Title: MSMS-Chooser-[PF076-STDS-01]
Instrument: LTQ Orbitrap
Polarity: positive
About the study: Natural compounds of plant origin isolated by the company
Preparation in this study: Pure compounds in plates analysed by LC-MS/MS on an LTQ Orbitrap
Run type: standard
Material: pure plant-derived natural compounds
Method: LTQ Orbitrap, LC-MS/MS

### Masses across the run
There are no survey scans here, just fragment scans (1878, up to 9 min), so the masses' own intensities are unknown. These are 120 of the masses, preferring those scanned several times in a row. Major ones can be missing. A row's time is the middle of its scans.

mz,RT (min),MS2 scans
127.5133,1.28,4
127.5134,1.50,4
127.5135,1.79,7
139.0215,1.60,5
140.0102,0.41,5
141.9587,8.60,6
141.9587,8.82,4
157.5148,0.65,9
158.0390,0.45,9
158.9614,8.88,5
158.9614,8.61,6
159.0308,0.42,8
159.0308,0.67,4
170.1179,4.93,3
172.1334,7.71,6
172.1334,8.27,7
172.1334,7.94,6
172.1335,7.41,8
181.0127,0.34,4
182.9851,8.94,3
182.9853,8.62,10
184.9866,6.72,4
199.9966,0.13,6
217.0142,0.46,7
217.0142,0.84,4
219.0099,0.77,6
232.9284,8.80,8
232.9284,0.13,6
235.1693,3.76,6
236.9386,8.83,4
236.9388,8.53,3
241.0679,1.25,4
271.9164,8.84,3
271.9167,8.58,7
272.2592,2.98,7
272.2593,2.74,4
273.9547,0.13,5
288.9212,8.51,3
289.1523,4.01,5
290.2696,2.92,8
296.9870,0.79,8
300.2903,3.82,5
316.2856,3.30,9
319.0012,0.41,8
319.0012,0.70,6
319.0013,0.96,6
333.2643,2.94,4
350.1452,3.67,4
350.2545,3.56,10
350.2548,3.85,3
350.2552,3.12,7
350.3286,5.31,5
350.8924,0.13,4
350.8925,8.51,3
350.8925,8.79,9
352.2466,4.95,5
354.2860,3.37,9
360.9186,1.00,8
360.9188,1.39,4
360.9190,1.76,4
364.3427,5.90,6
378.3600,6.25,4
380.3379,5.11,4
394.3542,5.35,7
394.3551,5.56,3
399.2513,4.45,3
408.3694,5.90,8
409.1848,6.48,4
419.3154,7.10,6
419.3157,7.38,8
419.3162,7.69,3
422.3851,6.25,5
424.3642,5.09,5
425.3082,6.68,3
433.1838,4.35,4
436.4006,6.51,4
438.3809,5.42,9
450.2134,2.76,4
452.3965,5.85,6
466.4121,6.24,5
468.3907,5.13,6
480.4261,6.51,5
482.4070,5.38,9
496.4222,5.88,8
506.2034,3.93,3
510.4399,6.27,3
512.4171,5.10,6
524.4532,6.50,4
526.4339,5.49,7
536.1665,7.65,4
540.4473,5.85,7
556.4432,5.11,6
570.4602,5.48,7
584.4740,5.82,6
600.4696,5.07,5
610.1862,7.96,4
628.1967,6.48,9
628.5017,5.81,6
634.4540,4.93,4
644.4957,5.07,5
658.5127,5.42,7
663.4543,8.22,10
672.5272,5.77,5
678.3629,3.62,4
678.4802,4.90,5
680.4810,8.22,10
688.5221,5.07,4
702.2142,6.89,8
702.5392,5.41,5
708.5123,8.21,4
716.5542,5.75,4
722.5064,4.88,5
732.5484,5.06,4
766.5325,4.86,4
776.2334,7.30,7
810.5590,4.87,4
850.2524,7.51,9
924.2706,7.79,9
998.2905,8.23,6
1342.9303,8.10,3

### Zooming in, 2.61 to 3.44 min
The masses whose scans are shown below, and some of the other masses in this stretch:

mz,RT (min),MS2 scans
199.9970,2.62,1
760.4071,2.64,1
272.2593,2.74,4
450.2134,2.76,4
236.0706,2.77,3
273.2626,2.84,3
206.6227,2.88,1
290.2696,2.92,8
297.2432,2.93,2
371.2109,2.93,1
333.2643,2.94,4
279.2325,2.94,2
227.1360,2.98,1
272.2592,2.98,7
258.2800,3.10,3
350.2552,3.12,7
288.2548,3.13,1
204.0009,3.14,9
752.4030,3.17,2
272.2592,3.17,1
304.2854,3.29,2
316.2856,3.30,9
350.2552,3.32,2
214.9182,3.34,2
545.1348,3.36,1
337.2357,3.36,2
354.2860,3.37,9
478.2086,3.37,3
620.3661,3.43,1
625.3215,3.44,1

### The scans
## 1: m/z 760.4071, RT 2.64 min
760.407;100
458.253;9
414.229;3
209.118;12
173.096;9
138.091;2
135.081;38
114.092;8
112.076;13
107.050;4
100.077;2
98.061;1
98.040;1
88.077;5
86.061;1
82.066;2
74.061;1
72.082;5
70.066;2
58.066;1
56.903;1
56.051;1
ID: Small ions: 88.077 C4H10NO+, 72.082 C4H10N+, 70.066 C4H8N+. No formula scored well. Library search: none.

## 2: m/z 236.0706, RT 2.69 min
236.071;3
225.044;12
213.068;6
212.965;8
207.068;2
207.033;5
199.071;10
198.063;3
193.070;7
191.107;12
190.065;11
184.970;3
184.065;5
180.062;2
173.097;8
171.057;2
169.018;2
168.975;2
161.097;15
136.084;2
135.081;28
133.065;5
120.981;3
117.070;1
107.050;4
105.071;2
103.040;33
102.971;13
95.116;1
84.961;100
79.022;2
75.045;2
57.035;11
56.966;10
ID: Losses from the precursor: CH2O2 to 190.065. Small ions: 103.040 C4H7O3+, 57.035 C3H5O+. No formula scored well. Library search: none.

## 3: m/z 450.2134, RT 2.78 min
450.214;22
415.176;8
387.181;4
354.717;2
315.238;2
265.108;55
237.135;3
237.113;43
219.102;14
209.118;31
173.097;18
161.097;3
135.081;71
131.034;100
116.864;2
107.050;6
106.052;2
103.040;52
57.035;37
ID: Small ions: 103.040 C4H7O3+, 57.035 C3H5O+. Ranked ion formulas (unconfirmed): C23H32NO8+ 0.35. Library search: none.

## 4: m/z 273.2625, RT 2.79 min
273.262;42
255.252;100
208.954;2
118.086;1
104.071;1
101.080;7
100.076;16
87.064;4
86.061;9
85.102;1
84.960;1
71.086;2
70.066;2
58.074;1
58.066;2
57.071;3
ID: Composition C16H34NO2+; not identified further. The selected precursor is its M+1 isotope peak.

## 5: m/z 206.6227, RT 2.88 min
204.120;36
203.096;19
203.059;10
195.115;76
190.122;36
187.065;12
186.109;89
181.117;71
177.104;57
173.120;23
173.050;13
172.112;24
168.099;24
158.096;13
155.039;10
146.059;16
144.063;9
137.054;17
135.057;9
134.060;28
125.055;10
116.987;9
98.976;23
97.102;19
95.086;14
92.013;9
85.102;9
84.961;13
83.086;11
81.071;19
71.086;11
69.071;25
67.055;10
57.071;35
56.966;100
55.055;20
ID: No formula scored well. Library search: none.

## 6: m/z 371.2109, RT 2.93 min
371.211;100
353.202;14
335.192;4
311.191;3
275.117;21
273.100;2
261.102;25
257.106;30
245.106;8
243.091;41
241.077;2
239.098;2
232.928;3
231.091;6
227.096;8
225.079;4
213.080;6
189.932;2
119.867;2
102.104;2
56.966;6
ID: Losses from the precursor: H2O to 353.202. Ranked ion formulas (unconfirmed): C18H32N2O4P+ 0.47. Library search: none.

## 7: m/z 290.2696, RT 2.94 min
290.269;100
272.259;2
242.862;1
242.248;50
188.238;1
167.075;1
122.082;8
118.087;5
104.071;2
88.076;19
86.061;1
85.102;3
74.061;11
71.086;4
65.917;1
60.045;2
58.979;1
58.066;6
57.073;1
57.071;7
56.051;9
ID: Likely formula C16H35NO3 ([M+H]+, ion C16H36NO3+). (p = 0.90). Class: Organonitrogen compounds.
Ranked candidates for C16H35NO3 [M+H]+: N,N-bis(2-hydroxyethyl)dodecan-1-amine oxide, CCCCCCCCCCCC[N+]([O-])(CCO)CCO: 49%; not listed: 51%
Assigned peaks: 56.051 C3H6N+; 57.071 C4H9+; 58.066 C3H8N+; 71.086 C5H11+; 74.061 C3H8NO+; 85.102 C6H13+; 88.076 C4H10NO+; 118.087 C5H12NO2+; 122.082 C4H12NO3+; 242.248 C15H32NO+; 272.259 C16H34NO2+; 290.269 precursor

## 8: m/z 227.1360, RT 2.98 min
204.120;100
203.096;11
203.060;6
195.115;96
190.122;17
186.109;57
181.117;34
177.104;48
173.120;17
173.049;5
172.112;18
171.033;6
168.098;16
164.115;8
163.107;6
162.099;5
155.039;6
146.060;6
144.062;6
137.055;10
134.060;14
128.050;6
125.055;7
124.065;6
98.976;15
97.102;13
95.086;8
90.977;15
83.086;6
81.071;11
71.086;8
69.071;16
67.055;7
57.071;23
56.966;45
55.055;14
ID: Small ions: 97.102 C7H13+, 83.086 C6H11+, 71.086 C5H11+, 69.071 C5H9+, 57.071 C4H9+, 55.055 C4H7+. No formula scored well. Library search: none.

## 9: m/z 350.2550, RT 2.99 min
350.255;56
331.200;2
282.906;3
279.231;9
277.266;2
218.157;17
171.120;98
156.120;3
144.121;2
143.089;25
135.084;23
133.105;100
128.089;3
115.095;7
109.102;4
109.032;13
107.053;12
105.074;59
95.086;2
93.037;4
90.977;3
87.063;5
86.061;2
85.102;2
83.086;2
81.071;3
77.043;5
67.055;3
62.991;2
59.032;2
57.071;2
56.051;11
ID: Small ions: 56.051 C3H6N+. Ranked ion formulas (unconfirmed): C18H40NOS2+ 0.34. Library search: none.

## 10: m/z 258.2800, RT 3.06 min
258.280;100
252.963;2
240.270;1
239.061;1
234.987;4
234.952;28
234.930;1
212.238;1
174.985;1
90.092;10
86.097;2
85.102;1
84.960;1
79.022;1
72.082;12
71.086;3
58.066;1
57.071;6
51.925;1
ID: Likely formula C16H35NO ([M+H]+, ion C16H36NO+).

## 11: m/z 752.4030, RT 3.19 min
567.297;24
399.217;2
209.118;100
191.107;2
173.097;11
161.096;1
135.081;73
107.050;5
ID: Likely formula C42H54O11 ([M+NH4]+, ion C42H58NO11+). (p = 0.88). Class: Benzene and substituted derivatives.
Ranked candidates for C42H54O11 [M+NH4]+: CC(C)(c1ccc(OCC(O)CO)cc1)c1ccc(OCC(O)COCC(O)COc2ccc(C(C)(C)c3ccc(OCC(O)CO)cc3)cc2)cc1 (in silico): 15%; CC(C)(c1ccc(OCC(O)CO)cc1)c1ccc(OCC(O)COC(CO)COc2ccc(C(C)(C)c3ccc(OCC(O)CO)cc3)cc2)cc1: 7%; not listed: 78%
Assigned peaks: 107.050 C7H7O+; 135.081 C9H11O+; 173.097 C12H13O+; 209.118 C12H17O3+; 567.297 C33H43O8+

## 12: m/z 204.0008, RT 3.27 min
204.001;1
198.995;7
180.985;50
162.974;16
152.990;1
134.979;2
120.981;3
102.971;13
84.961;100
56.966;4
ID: Likely inorganic or metal-containing ion. (p = 0.80)

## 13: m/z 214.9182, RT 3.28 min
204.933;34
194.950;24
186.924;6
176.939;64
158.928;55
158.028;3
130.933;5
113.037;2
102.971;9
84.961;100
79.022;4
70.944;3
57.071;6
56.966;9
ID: Likely inorganic or metal-containing ion. (p = 0.80)

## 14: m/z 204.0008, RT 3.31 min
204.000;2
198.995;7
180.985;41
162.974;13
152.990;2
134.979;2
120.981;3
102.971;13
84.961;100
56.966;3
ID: Likely inorganic or metal-containing ion. (p = 0.80)

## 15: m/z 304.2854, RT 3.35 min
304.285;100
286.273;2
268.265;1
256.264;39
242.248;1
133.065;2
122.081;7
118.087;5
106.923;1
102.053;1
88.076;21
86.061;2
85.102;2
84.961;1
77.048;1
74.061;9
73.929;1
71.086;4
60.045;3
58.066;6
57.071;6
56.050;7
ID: [M+H]+ of C17H37NO3; a weak lead is N,N-bis(2-hydroxyethyl)tridecan-1-amine oxide, CCCCCCCCCCCCC[N+]([O-])(CCO)CCO or something close to it. (p = 0.56). Class: Organonitrogen compounds.
Assigned peaks: 56.050 C3H6N+; 57.071 C4H9+; 58.066 C3H8N+; 60.045 C2H6NO+; 71.086 C5H11+; 74.061 C3H8NO+; 85.102 C6H13+; 86.061 C4H8NO+; 88.076 C4H10NO+; 118.087 C5H12NO2+; 122.081 C4H12NO3+; 256.264 C16H34NO+; 286.273 C17H36NO2+; 304.285 precursor

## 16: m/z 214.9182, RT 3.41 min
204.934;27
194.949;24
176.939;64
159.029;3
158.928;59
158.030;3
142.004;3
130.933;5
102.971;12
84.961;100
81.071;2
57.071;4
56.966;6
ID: Likely inorganic or metal-containing ion. (p = 0.80)

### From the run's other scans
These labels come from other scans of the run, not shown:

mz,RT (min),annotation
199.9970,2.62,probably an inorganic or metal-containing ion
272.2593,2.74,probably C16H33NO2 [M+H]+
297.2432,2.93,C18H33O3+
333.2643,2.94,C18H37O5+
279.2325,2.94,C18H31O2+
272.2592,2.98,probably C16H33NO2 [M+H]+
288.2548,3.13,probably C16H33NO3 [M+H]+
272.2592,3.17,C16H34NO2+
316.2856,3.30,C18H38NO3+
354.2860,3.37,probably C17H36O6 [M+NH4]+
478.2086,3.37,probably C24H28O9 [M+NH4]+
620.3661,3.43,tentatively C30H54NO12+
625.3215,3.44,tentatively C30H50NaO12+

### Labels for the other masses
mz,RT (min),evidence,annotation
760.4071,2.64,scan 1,unknown
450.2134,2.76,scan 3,unknown
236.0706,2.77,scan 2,unknown
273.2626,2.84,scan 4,perhaps an isotope peak of C16H34NO2+
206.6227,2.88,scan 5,unknown
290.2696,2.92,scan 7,probably C16H35NO3 [M+H]+
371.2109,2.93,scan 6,unknown
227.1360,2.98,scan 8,unknown
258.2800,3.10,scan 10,probably C16H35NO [M+H]+
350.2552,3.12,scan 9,unknown
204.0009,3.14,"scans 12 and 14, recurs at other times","probably an inorganic or metal-containing ion (perhaps background, or a peak's tail)"
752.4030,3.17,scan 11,probably C42H54O11 [M+NH4]+
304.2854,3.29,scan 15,"tentatively N,N-bis(2-hydroxyethyl)tridecan-1-amine oxide or an isomer, C17H37NO3 [M+H]+, usually a lab contaminant"
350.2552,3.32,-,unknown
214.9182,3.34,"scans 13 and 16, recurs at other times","probably an inorganic or metal-containing ion (perhaps background, or a peak's tail)"
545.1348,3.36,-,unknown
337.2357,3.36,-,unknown